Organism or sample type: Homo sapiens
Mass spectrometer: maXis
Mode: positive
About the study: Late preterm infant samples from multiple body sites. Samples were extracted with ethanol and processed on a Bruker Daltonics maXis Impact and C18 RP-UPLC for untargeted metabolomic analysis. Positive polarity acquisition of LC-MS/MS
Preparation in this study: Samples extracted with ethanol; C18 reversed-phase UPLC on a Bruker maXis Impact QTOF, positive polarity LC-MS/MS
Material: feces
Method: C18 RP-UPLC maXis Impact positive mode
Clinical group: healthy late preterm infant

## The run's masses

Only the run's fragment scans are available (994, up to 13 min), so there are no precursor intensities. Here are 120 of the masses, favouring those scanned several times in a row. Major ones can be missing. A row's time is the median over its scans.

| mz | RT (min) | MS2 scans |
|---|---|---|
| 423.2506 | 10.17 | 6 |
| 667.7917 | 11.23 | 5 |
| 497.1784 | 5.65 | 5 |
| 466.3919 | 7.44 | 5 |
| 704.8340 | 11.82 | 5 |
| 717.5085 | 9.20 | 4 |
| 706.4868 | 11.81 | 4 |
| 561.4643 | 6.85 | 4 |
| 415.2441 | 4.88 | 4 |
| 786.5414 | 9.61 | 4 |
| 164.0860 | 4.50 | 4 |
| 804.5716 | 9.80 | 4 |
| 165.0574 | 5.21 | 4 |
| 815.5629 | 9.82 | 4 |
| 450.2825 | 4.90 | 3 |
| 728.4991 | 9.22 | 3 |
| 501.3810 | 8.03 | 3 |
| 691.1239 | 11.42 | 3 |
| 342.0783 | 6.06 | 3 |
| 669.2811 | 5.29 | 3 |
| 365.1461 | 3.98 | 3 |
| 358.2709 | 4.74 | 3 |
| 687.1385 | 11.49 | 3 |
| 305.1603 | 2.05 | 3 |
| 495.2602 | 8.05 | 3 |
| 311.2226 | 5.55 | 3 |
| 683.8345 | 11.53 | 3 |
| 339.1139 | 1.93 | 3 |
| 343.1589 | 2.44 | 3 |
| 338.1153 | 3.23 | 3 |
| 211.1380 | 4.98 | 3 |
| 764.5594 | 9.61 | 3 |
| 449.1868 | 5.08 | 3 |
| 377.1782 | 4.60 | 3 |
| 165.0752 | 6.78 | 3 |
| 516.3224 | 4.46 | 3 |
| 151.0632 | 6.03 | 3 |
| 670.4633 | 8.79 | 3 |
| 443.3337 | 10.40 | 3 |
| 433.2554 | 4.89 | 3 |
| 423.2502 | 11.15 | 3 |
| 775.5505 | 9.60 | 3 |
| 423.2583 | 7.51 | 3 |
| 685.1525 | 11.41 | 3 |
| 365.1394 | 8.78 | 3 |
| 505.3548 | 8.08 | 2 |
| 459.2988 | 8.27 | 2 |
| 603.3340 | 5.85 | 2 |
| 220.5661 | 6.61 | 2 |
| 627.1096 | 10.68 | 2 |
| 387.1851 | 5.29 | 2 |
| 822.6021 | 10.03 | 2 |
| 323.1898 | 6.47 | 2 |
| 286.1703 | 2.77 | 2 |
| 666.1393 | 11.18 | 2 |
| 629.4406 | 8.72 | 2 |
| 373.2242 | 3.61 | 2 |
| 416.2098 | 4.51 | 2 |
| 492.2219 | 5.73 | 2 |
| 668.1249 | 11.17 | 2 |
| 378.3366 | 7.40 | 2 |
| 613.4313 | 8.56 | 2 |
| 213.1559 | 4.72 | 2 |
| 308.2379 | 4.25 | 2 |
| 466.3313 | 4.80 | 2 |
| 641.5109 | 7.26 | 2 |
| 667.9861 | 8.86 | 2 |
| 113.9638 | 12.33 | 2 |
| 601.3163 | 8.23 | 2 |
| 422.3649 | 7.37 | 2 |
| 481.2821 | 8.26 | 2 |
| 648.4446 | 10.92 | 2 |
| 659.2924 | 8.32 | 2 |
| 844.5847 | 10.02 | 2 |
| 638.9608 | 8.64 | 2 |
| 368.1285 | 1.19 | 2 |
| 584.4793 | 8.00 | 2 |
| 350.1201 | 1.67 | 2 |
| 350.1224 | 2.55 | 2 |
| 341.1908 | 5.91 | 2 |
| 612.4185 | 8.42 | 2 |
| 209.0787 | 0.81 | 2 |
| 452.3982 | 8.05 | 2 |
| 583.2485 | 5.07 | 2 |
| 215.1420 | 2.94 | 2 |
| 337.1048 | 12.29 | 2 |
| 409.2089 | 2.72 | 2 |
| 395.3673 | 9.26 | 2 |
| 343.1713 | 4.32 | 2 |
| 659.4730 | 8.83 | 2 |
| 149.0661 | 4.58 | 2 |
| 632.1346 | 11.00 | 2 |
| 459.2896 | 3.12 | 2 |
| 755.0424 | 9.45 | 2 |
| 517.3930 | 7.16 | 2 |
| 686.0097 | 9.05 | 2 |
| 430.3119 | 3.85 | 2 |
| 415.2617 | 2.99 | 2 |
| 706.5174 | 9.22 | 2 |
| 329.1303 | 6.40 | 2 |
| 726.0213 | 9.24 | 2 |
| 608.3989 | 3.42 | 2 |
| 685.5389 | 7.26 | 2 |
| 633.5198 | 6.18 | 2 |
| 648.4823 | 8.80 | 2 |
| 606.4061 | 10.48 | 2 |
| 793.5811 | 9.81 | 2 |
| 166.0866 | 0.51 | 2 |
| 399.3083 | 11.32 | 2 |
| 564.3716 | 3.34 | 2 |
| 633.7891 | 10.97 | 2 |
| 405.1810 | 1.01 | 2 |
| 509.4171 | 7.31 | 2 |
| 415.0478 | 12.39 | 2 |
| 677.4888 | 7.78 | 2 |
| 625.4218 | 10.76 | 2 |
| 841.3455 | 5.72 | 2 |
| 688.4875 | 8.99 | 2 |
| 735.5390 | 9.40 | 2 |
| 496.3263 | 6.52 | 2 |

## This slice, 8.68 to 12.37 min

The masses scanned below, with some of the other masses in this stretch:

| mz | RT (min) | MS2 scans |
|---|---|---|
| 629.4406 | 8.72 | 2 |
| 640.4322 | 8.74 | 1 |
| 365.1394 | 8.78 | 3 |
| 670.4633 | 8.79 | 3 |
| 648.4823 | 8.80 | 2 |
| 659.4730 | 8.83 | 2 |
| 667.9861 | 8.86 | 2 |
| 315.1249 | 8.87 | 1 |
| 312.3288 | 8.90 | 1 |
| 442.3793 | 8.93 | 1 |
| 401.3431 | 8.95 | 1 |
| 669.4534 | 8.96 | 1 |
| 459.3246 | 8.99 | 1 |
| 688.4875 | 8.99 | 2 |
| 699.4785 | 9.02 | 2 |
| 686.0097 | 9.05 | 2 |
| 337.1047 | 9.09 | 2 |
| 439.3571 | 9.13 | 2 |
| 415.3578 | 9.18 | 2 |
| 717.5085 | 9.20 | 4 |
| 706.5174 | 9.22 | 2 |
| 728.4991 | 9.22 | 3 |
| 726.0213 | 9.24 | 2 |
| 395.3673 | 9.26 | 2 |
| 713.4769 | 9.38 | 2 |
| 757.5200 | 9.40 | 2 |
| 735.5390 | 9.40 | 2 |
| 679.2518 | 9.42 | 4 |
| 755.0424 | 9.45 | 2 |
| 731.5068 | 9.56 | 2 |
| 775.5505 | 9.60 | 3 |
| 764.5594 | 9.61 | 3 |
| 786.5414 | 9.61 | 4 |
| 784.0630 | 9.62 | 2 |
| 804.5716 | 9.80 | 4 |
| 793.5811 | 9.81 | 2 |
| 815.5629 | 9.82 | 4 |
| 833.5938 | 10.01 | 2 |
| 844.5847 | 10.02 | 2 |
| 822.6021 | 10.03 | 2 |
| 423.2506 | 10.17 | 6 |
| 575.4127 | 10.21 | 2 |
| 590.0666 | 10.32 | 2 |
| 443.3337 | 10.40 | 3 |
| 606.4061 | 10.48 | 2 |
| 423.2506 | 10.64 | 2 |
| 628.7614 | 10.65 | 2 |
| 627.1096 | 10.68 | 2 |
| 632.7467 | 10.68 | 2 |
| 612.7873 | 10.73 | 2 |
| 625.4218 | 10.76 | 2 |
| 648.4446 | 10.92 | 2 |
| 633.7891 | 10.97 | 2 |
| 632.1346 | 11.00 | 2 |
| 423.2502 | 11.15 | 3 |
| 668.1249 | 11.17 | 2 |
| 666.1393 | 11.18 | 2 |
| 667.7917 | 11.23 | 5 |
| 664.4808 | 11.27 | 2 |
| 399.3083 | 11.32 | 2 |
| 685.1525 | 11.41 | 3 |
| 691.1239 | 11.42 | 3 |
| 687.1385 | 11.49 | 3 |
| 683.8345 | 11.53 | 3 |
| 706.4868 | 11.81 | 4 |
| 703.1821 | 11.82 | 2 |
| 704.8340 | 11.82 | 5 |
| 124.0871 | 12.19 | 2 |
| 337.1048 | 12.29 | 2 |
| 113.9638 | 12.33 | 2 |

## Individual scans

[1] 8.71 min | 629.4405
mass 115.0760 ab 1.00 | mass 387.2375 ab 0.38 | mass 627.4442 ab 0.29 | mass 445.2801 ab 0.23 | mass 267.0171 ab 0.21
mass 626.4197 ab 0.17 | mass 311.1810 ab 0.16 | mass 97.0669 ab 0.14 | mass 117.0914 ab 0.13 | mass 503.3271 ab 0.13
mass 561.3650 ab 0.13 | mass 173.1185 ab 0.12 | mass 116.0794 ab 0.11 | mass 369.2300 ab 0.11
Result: Best ion formula, uncertain: C36H62NaO7+. A better scan would help confirm this. (p = 0.68)

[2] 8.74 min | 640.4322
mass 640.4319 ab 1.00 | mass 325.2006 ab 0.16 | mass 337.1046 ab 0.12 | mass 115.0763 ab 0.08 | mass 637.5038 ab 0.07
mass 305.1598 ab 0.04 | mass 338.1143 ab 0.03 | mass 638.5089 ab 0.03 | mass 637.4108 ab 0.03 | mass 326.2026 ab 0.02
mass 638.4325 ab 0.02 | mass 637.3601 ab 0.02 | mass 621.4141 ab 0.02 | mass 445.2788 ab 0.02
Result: Ranked ion formulas (unconfirmed): C35H63NO7P+ 0.12. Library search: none.

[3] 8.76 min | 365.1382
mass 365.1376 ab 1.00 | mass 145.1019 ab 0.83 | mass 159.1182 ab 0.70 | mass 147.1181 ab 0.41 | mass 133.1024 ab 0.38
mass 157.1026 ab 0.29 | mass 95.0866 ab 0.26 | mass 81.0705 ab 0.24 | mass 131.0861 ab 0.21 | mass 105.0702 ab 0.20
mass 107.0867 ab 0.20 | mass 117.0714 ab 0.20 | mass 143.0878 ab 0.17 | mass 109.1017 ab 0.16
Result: Best ion formula, uncertain: C22H21O5+. (p = 0.64)

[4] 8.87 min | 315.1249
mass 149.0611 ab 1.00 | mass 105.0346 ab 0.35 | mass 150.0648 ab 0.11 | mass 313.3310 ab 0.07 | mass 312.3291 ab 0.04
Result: Likely Diethylene glycol dibenzoate, O=C(OCCOCCOC(=O)c1ccccc1)c1ccccc1 or a close isomer (C18H18O5, [M+H]+). (p = 0.89).
Chance of each structure for C18H18O5 [M+H]+: Diethylene glycol dibenzoate, O=C(OCCOCCOC(=O)c1ccccc1)c1ccccc1: 45%; none of these: 55%

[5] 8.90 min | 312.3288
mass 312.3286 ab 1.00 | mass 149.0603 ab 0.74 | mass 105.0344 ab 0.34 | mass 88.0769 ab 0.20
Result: The ion is C20H42NO+. A better scan would help confirm this.

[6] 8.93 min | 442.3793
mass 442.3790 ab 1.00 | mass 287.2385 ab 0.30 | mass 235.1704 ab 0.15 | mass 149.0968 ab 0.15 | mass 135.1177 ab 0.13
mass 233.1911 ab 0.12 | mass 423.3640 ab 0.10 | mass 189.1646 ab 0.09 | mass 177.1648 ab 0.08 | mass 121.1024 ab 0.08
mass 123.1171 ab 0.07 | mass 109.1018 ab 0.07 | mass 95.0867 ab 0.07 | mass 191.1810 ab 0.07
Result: Fragments with one fitting formula: 135.1177 C10H15+, 121.1024 C9H13+, 95.0867 C7H11+. Ranked ion formulas (unconfirmed): C28H48N3O+ 0.86. If right, neutral C28H47N3O, [M+H]+. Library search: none.

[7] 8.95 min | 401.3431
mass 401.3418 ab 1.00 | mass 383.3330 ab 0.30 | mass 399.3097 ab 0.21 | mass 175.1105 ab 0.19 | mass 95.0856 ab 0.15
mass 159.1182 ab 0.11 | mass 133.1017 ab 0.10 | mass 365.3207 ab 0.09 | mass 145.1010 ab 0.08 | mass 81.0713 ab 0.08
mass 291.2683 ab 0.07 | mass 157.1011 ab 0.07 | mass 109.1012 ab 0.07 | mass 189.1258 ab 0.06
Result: Precursor loses H2O to 383.3330, 2 H2O to 365.3207. Likely 7-Oxocholesterol, CC(C)CCCC(C)C1CCC2C3C(=O)C=C4CC(O)CCC4(C)C3CCC12C or a close isomer (C27H44O2, [M+H]+). (p = 0.77). Class: Steroids and steroid derivatives. A better scan would help confirm this.
Chance of each structure for C27H44O2 [M+H]+: 7-Oxocholesterol, CC(C)CCCC(C)C1CCC2C3C(=O)C=C4CC(O)CCC4(C)C3CCC12C: 43%; CC(C)CCCC(C)C1CCC2C3CCC45OC4C(=O)CCC5(C)C3CCC12C: 5%; Colestolone, CC(C)CCCC(C)C1CC(=O)C2=C3CCC4CC(O)CCC4(C)C3CCC21C: 5%; CC(C)CCCC(C)C1CCC2C3C(=O)C=C4CCCC(O)C4(C)C3CCC12C: 5%; none of these: 42%

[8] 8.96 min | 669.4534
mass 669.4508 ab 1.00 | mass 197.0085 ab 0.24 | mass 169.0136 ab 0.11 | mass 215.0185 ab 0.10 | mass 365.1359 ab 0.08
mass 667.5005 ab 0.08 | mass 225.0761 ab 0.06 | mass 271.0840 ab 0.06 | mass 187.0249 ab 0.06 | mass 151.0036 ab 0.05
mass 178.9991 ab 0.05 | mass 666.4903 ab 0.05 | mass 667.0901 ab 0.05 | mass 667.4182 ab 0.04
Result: Best ion formula, uncertain: C35H67NaO8P+. Another ion of the same compound would help confirm this.

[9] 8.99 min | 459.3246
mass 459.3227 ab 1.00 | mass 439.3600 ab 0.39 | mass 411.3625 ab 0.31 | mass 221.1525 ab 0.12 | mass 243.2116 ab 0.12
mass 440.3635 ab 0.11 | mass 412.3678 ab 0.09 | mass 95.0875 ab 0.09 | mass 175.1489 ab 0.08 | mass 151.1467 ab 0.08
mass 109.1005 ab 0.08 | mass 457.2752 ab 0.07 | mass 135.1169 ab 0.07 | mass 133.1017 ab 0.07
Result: The ion is C30H44NaO2+. Another ion of the same compound would help confirm this.

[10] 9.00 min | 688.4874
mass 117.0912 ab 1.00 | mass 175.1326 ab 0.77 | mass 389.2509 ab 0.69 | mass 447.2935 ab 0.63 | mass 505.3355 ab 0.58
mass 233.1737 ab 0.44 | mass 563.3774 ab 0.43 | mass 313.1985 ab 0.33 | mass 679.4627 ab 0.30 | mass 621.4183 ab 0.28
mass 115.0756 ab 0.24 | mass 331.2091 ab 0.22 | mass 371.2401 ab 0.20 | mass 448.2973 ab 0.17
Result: Ranked ion formulas (unconfirmed): C37H71NO8P+ 0.10. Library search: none.

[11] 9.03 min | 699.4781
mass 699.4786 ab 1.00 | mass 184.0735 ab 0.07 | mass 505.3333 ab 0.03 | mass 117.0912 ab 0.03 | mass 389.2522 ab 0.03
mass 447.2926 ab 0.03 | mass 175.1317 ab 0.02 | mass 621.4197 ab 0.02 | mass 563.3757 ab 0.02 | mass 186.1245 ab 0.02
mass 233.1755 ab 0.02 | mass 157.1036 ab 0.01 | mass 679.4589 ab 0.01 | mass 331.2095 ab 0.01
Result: A weak lead: PC 30:4, C38H68NO8P, [M+H]+. The selected precursor is its M+1 isotope peak. (p = 0.52)

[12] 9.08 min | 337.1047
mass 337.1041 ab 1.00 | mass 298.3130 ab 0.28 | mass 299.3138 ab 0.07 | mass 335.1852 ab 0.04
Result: Best ion formula, uncertain: C18H18NaO5+. A better scan would help confirm this.

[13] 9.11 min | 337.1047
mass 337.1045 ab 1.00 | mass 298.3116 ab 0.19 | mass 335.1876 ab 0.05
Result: Best ion formula, uncertain: C18H18NaO5+. A better scan would help confirm this.

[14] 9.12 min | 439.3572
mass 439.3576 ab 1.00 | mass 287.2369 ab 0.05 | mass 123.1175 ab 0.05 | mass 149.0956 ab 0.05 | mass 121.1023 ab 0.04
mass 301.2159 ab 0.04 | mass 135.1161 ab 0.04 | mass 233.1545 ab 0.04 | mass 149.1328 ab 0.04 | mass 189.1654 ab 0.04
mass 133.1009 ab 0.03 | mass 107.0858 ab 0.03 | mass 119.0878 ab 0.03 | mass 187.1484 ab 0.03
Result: Likely formula C30H46O2 ([M+H]+, ion C30H47O2+). A better scan would help confirm this. (p = 0.88).
Chance of each structure for C30H46O2 [M+H]+: CC1(CO)CCC2(C)CCC3(C)C(=CC(=O)C4C5(C)CC=CC(C)(C)C5CCC43C)C2C1: 6%; CC1CCC2(C)CCC3(C)C(=CC(=O)C4C5(C)CCC(=O)C(C)(C)C5CCC43C)C2C1C: 5%; Olean-12-ene-3,11-dione, CC1(C)CCC2(C)CCC3(C)C(=CC(=O)C4C5(C)CCC(=O)C(C)(C)C5CCC43C)C2C1: 5%; none of these: 84%

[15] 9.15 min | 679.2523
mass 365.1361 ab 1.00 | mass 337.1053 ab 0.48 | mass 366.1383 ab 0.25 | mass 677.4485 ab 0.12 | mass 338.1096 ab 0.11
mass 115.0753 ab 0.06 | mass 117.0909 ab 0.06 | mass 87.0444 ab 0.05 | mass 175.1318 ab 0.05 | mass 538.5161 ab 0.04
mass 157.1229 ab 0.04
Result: Ranked ion formulas (unconfirmed): C40H39O10+ 0.20. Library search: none.

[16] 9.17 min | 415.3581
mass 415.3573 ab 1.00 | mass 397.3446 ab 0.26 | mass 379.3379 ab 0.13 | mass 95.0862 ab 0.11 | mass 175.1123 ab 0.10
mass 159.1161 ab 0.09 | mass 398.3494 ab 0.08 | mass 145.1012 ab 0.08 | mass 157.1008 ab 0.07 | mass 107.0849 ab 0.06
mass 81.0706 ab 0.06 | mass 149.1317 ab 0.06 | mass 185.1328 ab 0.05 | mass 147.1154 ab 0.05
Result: Precursor loses H2O to 397.3446, 2 H2O to 379.3379. Likely formula C28H46O2 ([M+H]+, ion C28H47O2+). A better scan would help confirm this. (p = 0.78).
Chance of each structure for C28H46O2 [M+H]+: CC(C)C(C)CCC(C)C1CCC2C3C(C=O)=C4CC(O)CCC4(C)C3CCC12C: 7%; 7-Ketocampesterol, CC(C)C(C)CCC(C)C1CCC2C3C(=O)C=C4CC(O)CCC4(C)C3CCC12C: 4%; CCC(CCCC1CCC2C3C(=O)C=C4CC(O)CCC4(C)C3CCC12C)C(C)C: 3%; CC(CCCC(C)(C)C)C1CCC2C3C(=O)C=C4CC(O)CCC4(C)C3CCC12C: 3%; none of these: 83%

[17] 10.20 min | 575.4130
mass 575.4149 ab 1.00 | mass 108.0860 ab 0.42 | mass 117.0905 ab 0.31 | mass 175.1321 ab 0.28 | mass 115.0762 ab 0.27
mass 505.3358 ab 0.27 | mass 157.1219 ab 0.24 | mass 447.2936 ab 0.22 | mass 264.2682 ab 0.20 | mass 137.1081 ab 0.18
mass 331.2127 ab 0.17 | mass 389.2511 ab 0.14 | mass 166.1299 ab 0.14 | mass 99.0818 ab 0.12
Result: Fragments with one fitting formula: 137.1081 C8H13N2+. Formula: undetermined. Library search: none.

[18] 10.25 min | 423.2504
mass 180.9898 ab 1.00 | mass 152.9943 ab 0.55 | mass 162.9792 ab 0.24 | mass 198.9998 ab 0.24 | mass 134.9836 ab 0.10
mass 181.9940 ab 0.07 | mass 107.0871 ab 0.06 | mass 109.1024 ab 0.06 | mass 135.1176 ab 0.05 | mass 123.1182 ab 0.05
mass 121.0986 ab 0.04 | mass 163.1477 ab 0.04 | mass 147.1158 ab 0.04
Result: Likely formula C20H39O7P ([M+H]+, ion C20H40O7P+). A better scan would help confirm this. (p = 0.86).
Chance of each structure for C20H39O7P [M+H]+: dibutyl 2-dibutoxyphosphorylbutanedioate, CCCCOC(=O)CC(C(=O)OCCCC)P(=O)(OCCCC)OCCCC: 30%; (1,4-dioctoxy-1,4-dioxobutan-2-yl)phosphonic acid, CCCCCCCCOC(=O)CC(C(=O)OCCCCCCCC)P(=O)(O)O: 11%; none of these: 59%

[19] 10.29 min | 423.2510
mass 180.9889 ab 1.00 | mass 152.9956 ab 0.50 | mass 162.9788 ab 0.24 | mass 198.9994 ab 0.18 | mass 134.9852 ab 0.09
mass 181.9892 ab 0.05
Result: Likely formula C20H39O7P ([M+H]+, ion C20H40O7P+). A better scan would help confirm this. (p = 0.86).
Chance of each structure for C20H39O7P [M+H]+: dibutyl 2-dibutoxyphosphorylbutanedioate, CCCCOC(=O)CC(C(=O)OCCCC)P(=O)(OCCCC)OCCCC: 30%; (1,4-dioctoxy-1,4-dioxobutan-2-yl)phosphonic acid, CCCCCCCCOC(=O)CC(C(=O)OCCCCCCCC)P(=O)(O)O: 11%; none of these: 59%

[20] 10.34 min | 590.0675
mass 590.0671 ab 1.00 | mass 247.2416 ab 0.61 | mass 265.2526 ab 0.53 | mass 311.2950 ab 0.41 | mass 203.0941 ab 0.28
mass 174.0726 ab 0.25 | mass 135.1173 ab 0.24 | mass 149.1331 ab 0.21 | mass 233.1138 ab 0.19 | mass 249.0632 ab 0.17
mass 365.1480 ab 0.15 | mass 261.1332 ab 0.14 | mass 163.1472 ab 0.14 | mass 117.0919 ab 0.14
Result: Formula: undetermined. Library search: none.

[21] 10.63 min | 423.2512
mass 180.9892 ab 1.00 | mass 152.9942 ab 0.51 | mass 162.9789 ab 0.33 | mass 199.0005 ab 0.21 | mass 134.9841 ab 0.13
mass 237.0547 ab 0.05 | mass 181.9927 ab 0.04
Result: [M+H]+ of C20H39O7P; best candidate, uncertain: dibutyl 2-dibutoxyphosphorylbutanedioate, CCCCOC(=O)CC(C(=O)OCCCC)P(=O)(OCCCC)OCCCC. A better scan would help confirm this. (p = 0.58).
Chance of each structure for C20H39O7P [M+H]+: dibutyl 2-dibutoxyphosphorylbutanedioate, CCCCOC(=O)CC(C(=O)OCCCC)P(=O)(OCCCC)OCCCC: 58%; none of these: 42%

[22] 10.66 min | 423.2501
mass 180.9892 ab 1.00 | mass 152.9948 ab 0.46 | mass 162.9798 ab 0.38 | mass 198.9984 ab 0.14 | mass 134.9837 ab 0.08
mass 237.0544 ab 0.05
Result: [M+H]+ of C20H39O7P; best candidate, uncertain: dibutyl 2-dibutoxyphosphorylbutanedioate, CCCCOC(=O)CC(C(=O)OCCCC)P(=O)(OCCCC)OCCCC. A better scan would help confirm this. (p = 0.55).
Chance of each structure for C20H39O7P [M+H]+: dibutyl 2-dibutoxyphosphorylbutanedioate, CCCCOC(=O)CC(C(=O)OCCCC)P(=O)(OCCCC)OCCCC: 55%; none of these: 45%

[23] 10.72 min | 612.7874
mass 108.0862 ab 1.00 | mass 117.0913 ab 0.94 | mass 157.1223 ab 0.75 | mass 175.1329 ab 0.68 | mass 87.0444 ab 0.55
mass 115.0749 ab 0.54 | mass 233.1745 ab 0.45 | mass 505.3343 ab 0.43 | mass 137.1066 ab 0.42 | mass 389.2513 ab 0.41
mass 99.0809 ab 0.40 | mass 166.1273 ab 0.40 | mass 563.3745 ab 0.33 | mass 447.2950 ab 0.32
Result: Fragments with one fitting formula: 87.0444 C4H7O2+. Formula: undetermined. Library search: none.

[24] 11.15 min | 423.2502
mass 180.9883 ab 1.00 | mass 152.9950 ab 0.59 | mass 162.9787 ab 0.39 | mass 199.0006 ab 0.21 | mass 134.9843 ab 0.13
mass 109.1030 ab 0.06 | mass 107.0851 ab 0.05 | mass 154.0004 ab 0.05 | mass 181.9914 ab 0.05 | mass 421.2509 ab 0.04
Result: [M+H]+ of C20H39O7P; best candidate, uncertain: dibutyl 2-dibutoxyphosphorylbutanedioate, CCCCOC(=O)CC(C(=O)OCCCC)P(=O)(OCCCC)OCCCC. A better scan would help confirm this. (p = 0.58).
Chance of each structure for C20H39O7P [M+H]+: dibutyl 2-dibutoxyphosphorylbutanedioate, CCCCOC(=O)CC(C(=O)OCCCC)P(=O)(OCCCC)OCCCC: 58%; none of these: 42%

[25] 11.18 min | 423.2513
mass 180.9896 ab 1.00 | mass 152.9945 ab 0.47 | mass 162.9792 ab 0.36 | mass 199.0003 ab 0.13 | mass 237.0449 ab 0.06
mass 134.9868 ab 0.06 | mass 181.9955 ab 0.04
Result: [M+H]+ of C20H39O7P; best candidate, uncertain: dibutyl 2-dibutoxyphosphorylbutanedioate, CCCCOC(=O)CC(C(=O)OCCCC)P(=O)(OCCCC)OCCCC. A better scan would help confirm this. (p = 0.56).
Chance of each structure for C20H39O7P [M+H]+: dibutyl 2-dibutoxyphosphorylbutanedioate, CCCCOC(=O)CC(C(=O)OCCCC)P(=O)(OCCCC)OCCCC: 56%; none of these: 44%

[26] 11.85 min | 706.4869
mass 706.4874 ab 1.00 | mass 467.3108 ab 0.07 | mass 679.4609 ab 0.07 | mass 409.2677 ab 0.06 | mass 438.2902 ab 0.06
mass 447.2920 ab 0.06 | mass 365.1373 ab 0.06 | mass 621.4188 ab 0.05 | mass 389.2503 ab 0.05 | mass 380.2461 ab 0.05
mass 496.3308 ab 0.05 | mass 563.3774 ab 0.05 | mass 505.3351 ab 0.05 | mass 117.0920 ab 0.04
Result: Ranked ion formulas (unconfirmed): C40H68NO9+ 0.15. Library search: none.

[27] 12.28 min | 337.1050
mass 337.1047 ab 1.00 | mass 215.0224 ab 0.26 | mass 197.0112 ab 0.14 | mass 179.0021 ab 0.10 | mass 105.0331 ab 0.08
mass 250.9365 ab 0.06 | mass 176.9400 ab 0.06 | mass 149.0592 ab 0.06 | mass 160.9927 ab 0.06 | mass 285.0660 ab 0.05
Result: Best ion formula, uncertain: C18H18NaO5+. A better scan would help confirm this.

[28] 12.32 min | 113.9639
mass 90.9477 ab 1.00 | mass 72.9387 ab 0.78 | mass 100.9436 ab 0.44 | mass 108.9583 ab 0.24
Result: Reads as inorganic or metal-containing ion. (p = 0.80)

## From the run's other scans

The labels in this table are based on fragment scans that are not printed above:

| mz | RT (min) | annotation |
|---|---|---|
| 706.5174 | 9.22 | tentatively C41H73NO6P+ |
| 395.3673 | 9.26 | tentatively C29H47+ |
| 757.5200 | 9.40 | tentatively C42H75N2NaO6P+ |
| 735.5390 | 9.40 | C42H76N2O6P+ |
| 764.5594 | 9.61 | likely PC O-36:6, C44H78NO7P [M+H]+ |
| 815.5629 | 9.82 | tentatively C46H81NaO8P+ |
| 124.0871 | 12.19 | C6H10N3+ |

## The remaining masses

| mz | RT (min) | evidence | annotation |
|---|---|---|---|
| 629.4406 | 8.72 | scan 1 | tentatively C36H62NaO7+ |
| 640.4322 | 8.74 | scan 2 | not assigned |
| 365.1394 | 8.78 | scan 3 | tentatively C22H21O5+ |
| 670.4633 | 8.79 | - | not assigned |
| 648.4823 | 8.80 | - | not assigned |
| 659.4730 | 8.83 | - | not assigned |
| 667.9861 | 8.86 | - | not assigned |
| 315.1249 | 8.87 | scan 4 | likely Diethylene glycol dibenzoate or an isomer, C18H18O5 [M+H]+, usually a lab contaminant |
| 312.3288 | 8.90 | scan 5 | probably C20H42NO+ |
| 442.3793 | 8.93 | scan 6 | not assigned |
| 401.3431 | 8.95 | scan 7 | likely 7-Oxocholesterol or an isomer, C27H44O2 [M+H]+ |
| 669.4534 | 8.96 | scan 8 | tentatively C35H67NaO8P+ |
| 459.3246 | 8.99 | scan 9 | probably C30H44NaO2+ |
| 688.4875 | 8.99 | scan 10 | not assigned |
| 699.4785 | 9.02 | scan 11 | perhaps an isotope peak of C38H69NO8P+ |
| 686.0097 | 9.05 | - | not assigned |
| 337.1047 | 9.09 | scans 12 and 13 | tentatively C18H18NaO5+ |
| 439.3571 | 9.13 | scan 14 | probably C30H46O2 [M+H]+ |
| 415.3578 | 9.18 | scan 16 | probably C28H46O2 [M+H]+ |
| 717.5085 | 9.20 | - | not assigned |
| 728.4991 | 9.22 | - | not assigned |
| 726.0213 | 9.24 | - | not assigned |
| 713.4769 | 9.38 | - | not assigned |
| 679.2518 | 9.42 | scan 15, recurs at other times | not assigned (perhaps background, or a peak's tail) |
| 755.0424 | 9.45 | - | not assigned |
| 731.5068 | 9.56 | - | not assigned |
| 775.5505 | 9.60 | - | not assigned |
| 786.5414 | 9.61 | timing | probably [M+Na]+ of the molecule that gives 764.5594 (likely PC O-36:6) |
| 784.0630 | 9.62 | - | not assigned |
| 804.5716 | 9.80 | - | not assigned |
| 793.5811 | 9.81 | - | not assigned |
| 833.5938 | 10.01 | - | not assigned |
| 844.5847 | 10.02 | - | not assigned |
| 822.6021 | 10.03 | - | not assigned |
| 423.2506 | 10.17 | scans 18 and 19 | probably C20H39O7P [M+H]+ |
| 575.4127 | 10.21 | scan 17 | not assigned |
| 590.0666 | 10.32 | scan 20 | not assigned |
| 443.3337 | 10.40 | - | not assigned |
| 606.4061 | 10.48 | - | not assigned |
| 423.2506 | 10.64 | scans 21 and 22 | tentatively dibutyl 2-dibutoxyphosphorylbutanedioate, C20H39O7P [M+H]+, usually a lab contaminant |
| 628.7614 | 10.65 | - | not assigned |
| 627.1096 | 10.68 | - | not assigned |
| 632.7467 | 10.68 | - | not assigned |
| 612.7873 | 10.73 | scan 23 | not assigned |
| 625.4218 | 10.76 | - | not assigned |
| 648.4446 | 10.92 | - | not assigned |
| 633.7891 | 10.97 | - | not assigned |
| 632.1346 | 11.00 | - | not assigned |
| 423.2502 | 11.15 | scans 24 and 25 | tentatively dibutyl 2-dibutoxyphosphorylbutanedioate, C20H39O7P [M+H]+, usually a lab contaminant |
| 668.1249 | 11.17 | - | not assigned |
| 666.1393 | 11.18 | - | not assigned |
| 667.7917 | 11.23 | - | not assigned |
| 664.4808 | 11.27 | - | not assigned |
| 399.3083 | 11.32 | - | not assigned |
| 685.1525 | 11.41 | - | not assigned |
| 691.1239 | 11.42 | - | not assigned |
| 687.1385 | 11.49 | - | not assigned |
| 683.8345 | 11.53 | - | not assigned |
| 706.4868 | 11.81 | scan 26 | not assigned |
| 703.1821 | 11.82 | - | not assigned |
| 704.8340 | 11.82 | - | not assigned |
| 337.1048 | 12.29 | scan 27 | tentatively C18H18NaO5+ |
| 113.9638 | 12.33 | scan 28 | probably an inorganic or metal-containing ion |

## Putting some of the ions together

- At 9.61 min, 2 masses probably come from one molecule, likely PC O-36:6 (C44H78NO7P): 764.5594 [M+H]+ and 786.5414 [M+Na]+.